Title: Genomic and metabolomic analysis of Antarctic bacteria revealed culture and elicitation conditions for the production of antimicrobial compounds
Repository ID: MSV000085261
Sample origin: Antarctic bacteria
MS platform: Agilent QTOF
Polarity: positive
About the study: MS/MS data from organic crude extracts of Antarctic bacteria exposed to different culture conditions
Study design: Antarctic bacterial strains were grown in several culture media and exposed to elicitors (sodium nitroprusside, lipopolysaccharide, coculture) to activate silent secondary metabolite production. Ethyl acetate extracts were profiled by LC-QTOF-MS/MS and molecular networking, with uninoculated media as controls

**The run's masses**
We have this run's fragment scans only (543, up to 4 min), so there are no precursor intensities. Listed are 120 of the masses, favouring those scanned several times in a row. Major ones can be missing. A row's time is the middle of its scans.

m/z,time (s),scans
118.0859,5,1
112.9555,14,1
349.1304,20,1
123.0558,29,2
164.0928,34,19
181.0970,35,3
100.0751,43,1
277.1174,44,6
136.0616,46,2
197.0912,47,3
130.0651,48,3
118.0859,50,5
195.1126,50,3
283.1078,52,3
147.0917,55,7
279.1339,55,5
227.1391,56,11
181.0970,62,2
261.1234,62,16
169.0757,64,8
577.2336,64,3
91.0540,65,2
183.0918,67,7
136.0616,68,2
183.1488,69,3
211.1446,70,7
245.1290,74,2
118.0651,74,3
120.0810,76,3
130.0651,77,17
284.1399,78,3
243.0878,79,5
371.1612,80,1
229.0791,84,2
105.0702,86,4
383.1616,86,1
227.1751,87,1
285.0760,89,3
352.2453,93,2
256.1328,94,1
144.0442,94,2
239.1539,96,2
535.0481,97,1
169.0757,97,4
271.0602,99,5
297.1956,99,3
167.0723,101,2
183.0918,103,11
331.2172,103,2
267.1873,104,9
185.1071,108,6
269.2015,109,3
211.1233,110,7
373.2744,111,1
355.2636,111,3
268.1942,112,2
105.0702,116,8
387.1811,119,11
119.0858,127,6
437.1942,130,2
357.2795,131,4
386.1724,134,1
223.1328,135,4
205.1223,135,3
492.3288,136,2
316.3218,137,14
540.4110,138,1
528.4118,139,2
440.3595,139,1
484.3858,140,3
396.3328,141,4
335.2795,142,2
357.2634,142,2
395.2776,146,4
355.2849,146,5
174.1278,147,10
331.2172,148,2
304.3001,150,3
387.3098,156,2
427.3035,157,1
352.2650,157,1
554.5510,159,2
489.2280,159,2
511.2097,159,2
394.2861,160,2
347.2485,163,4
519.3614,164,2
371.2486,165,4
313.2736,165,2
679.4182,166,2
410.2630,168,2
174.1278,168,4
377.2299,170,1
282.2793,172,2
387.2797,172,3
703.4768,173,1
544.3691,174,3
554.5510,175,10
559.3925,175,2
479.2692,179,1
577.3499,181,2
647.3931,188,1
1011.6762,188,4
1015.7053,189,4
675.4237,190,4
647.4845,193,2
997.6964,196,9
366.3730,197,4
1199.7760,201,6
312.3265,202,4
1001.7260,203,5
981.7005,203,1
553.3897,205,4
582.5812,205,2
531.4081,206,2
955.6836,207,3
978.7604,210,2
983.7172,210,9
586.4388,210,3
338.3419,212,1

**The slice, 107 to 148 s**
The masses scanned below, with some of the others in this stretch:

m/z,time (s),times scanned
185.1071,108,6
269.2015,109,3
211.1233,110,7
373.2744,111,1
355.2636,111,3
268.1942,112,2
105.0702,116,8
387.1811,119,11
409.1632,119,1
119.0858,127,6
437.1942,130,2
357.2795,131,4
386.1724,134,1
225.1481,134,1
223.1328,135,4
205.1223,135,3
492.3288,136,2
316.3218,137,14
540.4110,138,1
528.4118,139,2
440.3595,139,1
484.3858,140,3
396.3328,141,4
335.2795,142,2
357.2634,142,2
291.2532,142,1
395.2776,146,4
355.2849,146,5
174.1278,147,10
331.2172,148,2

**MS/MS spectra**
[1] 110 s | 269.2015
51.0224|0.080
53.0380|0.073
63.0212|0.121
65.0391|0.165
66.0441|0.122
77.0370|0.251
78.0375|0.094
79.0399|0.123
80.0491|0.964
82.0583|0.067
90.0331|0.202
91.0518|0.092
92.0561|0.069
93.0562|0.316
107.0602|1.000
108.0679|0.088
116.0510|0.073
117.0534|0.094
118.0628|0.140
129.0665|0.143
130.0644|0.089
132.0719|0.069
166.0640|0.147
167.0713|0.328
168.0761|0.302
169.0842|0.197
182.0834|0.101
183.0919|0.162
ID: [M+H]+ of C18H24N2, probably 6PPD, CC(C)CC(C)Nc1ccc(Nc2ccccc2)cc1. Confidence 0.86.
Chance of each structure for C18H24N2 [M+H]+: 6PPD, CC(C)CC(C)Nc1ccc(Nc2ccccc2)cc1: 0.86; 4-N-hexan-2-yl-1-N-phenylbenzene-1,4-diamine, CCCCC(C)Nc1ccc(Nc2ccccc2)cc1: 0.04; none of these: 0.10
Annotated peaks: 183.0919 C12H11N2+; 130.0644 C9H8N+; 107.0602 C6H7N2+; 90.0331 C6H4N+; 80.0491 C5H6N+; 77.0370 C6H5+ phenyl; 65.0391 C5H5+; 63.0212 C5H3+; 53.0380 C4H5+; 51.0224 C4H3+

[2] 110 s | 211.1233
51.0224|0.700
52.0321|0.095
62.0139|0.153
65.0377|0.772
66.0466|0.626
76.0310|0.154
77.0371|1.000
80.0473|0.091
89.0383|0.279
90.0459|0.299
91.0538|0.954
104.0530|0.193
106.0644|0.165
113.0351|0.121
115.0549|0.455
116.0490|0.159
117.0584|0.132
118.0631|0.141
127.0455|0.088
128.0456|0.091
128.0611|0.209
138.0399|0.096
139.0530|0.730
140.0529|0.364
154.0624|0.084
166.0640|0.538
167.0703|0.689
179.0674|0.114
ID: C14H15N2+; most likely C14H14N2 as [M+H]+. No structure assigned. Confidence 0.88.
Chance of each structure for C14H14N2 [M+H]+: N,N-diphenylaziridin-1-amine, c1ccc(N(c2ccccc2)N2CC2)cc1: 0.07; 2-ethenyl-1,1-diphenylhydrazine, C=CNN(c1ccccc1)c1ccccc1: 0.05; none of these: 0.88
Annotated peaks: 166.0640 C12H8N+; 139.0530 C11H7+; 118.0631 C8H8N+; 116.0490 C8H6N+; 115.0549 C9H7+; 106.0644 C7H8N+; 91.0538 C7H7+; 89.0383 C7H5+; 77.0371 C6H5+; 65.0377 C5H5+; 51.0224 C4H3+

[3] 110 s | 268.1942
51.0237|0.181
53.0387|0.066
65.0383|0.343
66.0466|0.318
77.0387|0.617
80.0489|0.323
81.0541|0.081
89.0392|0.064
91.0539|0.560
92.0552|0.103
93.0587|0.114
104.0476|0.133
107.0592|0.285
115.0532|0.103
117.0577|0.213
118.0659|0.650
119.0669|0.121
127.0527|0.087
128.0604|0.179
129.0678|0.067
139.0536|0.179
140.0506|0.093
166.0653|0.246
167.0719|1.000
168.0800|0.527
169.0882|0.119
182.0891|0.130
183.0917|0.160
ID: By mass alone: 53.0387 C4H5+, 51.0237 C4H3+.

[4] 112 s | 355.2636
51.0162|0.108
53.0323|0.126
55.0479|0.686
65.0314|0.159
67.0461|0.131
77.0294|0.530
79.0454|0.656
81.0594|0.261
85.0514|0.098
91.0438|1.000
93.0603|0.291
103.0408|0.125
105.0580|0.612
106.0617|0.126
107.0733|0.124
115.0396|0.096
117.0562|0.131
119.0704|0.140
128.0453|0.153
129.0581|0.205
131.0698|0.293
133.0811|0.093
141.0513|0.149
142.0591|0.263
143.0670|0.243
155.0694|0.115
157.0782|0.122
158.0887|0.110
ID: Best ion formula, uncertain: C24H35O2+. This ion alone may not settle the call. Some main peaks are unassigned, so the spectrum may be mixed.

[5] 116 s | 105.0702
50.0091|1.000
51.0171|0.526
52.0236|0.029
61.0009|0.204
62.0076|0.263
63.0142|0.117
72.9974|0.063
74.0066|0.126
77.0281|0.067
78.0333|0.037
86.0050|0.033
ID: The ion is C8H9+. Some main peaks are unassigned, so the spectrum may be mixed.

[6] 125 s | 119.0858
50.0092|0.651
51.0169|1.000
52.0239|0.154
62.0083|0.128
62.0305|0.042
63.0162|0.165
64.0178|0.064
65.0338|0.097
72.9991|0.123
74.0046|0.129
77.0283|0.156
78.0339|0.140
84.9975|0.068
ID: The ion is C9H11+. Some main peaks are unassigned, so the spectrum may be mixed.

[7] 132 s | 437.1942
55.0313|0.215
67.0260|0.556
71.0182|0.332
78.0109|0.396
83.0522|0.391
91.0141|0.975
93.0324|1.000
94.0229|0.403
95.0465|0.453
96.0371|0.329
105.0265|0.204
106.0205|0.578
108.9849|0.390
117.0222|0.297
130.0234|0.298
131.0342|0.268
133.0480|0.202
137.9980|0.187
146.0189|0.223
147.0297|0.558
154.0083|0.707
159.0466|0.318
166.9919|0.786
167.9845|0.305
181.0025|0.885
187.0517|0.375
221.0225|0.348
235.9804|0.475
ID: Best ion formula, uncertain: C24H30NaO6+. This scan alone may not settle the call. Some main peaks are unassigned, so the spectrum may be mixed.

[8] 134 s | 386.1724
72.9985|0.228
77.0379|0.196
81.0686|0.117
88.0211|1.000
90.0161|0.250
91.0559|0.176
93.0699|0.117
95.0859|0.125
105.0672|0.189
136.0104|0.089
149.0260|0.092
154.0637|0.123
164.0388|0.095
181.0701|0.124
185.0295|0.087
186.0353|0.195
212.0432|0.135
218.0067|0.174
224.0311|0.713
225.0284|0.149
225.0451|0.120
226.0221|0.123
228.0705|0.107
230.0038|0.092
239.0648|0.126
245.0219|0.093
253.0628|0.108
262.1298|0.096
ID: By mass alone: 95.0859 C7H11+, 93.0699 C7H9+.

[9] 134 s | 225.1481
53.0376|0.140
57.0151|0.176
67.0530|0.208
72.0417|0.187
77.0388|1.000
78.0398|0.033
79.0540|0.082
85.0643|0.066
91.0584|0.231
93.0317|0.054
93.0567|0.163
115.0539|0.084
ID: C13H21O3+; most likely C13H20O3 as [M+H]+. No structure assigned. Confidence 0.89.
Chance of each structure for C13H20O3 [M+H]+: febuprol, CCCCOCC(O)COc1ccccc1: 0.36; none of these: 0.64
Annotated peaks: 115.0539 C9H7+; 93.0317 C6H5O+; 85.0643 C5H9O+; 79.0540 C6H7+; 77.0388 C6H5+; 67.0530 C5H7+; 53.0376 C4H5+

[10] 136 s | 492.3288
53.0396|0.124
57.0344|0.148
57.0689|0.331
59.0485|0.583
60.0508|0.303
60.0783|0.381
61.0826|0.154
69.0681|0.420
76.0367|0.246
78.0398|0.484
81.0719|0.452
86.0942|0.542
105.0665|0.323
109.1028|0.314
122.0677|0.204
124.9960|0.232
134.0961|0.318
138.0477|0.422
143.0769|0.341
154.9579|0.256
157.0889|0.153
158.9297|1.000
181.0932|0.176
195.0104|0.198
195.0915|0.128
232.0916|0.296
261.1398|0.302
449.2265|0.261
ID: By mass alone: 134.0961 C9H12N+, 69.0681 C5H9+, 59.0485 C3H7O+, 57.0689 C4H9+, 57.0344 C3H5O+, 53.0396 C4H5+.

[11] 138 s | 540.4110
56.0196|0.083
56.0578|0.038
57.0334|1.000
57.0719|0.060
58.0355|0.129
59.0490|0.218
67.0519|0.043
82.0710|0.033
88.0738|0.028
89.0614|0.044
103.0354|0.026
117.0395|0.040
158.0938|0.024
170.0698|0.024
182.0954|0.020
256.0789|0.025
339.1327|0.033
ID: By mass alone: 59.0490 C3H7O+, 57.0334 C3H5O+.

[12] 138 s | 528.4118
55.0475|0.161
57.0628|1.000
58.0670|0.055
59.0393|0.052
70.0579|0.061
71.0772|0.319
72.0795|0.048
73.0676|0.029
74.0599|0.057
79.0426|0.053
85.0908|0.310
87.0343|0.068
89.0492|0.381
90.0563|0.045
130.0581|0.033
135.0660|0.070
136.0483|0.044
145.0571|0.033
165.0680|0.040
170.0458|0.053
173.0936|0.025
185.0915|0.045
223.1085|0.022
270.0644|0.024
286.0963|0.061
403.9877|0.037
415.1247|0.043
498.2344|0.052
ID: Best ion formula, uncertain: C26H58NO9+. This scan alone may not settle the call. Some main peaks are unassigned, so the spectrum may be mixed.

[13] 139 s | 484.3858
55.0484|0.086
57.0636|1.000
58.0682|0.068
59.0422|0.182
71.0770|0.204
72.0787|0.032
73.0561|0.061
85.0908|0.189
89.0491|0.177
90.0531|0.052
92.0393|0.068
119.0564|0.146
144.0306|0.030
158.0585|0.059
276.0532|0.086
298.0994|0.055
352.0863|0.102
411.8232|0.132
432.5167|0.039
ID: Best ion formula, uncertain: C24H54NO8+. This scan alone may not settle the call. Some main peaks are unassigned, so the spectrum may be mixed.

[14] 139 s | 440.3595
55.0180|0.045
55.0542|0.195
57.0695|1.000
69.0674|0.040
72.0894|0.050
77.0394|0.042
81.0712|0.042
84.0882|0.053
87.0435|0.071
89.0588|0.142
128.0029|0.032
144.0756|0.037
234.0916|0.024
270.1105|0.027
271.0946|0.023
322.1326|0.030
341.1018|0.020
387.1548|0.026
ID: C22H50NO7+; most likely C22H46O7 as [M+NH4]+. No structure assigned. Confidence 0.81. Class: Organooxygen compounds.
Chance of each structure for C22H46O7 [M+NH4]+: CCCCCCCCCCOCCOCCOCCOCCOCCOCCO: 0.50; none of these: 0.50
Annotated peaks: 89.0588 C4H9O2+; 87.0435 C4H7O2+; 81.0712 C6H9+; 77.0394 C6H5+; 57.0695 C4H9+; 55.0542 C4H7+; 55.0180 C3H3O+

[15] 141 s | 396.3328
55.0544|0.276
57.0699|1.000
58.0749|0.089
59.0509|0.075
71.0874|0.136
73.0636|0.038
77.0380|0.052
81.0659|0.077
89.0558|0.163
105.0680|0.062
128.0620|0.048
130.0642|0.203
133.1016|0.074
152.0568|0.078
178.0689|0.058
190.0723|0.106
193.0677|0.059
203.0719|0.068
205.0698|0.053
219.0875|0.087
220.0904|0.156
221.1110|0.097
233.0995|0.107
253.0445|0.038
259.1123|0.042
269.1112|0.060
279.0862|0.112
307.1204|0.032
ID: C20H46NO6+; most likely C20H42O6 as [M+NH4]+. No structure assigned. This scan alone may not settle the call. Confidence 0.71.
Chance of each structure for C20H42O6 [M+NH4]+: 2-[2-[2-[2-(2-decoxyethoxy)ethoxy]ethoxy]ethoxy]ethanol, CCCCCCCCCCOCCOCCOCCOCCOCCO: 0.27; 2-[2-[12-[2-(2-hydroxyethoxy)ethoxy]dodecoxy]ethoxy]ethanol, OCCOCCOCCCCCCCCCCCCOCCOCCO: 0.06; none of these: 0.67
Annotated peaks: 133.1016 C10H13+; 105.0680 C8H9+; 77.0380 C6H5+; 57.0699 C4H9+; 55.0544 C4H7+

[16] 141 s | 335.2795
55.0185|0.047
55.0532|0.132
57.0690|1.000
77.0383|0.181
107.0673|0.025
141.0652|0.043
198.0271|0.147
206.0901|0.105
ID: Best ion formula, uncertain: C18H39O5+. Confidence 0.72.
Chance of each structure for C18H38O5 [M+H]+: 2-[2-[2-(2-decoxyethoxy)ethoxy]ethoxy]ethanol, CCCCCCCCCCOCCOCCOCCOCCO: 0.25; 2-[2-[2-[2-(8-methylnonoxy)ethoxy]ethoxy]ethoxy]ethanol, CC(C)CCCCCCCOCCOCCOCCOCCO: 0.04; 2-[2-[2-[2-(3-methylnonoxy)ethoxy]ethoxy]ethoxy]ethanol, CCCCCCC(C)CCOCCOCCOCCOCCO: 0.03; none of these: 0.68
Annotated peaks: 77.0383 C6H5+; 57.0690 C4H9+; 55.0532 C4H7+; 55.0185 C3H3O+

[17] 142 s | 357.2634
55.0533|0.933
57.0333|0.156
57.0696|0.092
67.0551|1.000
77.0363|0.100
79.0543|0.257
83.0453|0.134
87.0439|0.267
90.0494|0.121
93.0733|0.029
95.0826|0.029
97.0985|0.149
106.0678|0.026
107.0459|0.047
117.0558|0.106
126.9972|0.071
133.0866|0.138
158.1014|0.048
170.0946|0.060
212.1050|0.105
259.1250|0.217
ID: Best ion formula, uncertain: C18H38NaO5+. This ion alone may not settle the call. Confidence 0.69.
Annotated peaks: 117.0558 C5H9O3+; 87.0439 C4H7O2+; 83.0453 C3H8NaO+; 79.0543 C6H7+; 67.0551 C5H7+; 57.0696 C4H9+; 57.0333 C3H5O+; 55.0533 C4H7+

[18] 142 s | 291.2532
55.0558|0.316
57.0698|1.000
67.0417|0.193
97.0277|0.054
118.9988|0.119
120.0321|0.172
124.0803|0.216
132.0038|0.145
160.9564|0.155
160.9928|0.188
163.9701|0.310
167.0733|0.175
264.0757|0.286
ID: Best ion formula, uncertain: C16H35O4+. This scan alone may not settle the call. Some main peaks are unassigned, so the spectrum may be mixed.

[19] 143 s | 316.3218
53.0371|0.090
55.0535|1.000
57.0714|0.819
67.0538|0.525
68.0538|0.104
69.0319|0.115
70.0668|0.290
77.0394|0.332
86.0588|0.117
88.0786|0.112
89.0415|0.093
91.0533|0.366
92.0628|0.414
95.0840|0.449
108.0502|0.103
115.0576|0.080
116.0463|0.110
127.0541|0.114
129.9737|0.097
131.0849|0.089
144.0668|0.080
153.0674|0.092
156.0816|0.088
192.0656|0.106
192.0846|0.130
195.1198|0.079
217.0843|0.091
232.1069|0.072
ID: The ion is C19H42NO2+. This scan alone may not settle the call.

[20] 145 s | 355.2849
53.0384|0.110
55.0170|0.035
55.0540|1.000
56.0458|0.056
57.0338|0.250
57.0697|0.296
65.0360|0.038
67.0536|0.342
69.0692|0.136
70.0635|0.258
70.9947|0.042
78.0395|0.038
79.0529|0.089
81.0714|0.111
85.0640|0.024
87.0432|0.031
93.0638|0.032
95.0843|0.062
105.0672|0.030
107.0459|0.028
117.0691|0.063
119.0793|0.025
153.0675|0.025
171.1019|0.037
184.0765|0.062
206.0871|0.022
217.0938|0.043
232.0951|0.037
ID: By mass alone: 70.0635 C4H8N+, 69.0692 C5H9+, 57.0697 C4H9+, 57.0338 C3H5O+, 55.0540 C4H7+.

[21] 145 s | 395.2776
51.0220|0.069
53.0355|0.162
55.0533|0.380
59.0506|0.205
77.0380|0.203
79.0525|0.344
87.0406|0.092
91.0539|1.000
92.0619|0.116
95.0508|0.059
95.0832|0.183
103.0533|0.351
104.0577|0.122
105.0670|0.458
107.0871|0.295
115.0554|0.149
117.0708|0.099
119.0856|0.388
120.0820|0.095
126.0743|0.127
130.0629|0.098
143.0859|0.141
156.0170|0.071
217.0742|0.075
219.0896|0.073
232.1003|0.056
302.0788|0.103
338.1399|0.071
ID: C23H39O5+; most likely C23H38O5 as [M+H]+. No structure assigned. This scan alone may not settle the call. Confidence 0.71.
Chance of each structure for C23H38O5 [M+H]+: Gemeprost, CCCCC(C)(C)C(O)C=CC1C(O)CC(=O)C1CCCCC=CC(=O)OC: 0.18; none of these: 0.82
Annotated peaks: 143.0859 C11H11+; 119.0856 C9H11+; 117.0708 C9H9+; 115.0554 C9H7+; 103.0533 C8H7+; 91.0539 C7H7+; 79.0525 C6H7+; 77.0380 C6H5+; 55.0533 C4H7+; 51.0220 C4H3+

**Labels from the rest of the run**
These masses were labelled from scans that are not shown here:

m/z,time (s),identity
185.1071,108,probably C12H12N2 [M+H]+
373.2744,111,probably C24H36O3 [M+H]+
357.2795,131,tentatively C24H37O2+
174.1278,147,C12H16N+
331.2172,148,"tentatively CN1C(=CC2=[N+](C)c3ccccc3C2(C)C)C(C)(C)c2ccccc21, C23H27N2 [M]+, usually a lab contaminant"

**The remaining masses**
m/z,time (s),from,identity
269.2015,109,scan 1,"likely 6PPD, C18H24N2 [M+H]+, usually a lab contaminant"
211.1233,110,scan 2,probably C14H14N2 [M+H]+
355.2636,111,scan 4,tentatively C24H35O2+ (the spectrum may be mixed)
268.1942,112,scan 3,no label
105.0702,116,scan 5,probably C8H9+ (the spectrum may be mixed)
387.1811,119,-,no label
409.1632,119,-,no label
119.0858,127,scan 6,probably C9H11+ (the spectrum may be mixed)
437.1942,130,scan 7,tentatively C24H30NaO6+ (the spectrum may be mixed)
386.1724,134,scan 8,no label
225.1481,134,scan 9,probably C13H20O3 [M+H]+
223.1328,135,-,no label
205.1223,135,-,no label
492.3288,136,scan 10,no label
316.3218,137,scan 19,probably C19H42NO2+
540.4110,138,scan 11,no label
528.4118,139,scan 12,tentatively C26H58NO9+ (the spectrum may be mixed)
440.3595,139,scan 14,probably C22H46O7 [M+NH4]+
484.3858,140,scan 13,tentatively C24H54NO8+ (the spectrum may be mixed)
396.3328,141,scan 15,probably C20H42O6 [M+NH4]+
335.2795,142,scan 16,tentatively C18H39O5+
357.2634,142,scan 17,tentatively C18H38NaO5+
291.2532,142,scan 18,tentatively C16H35O4+ (the spectrum may be mixed)
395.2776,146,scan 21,probably C23H38O5 [M+H]+
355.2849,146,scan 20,no label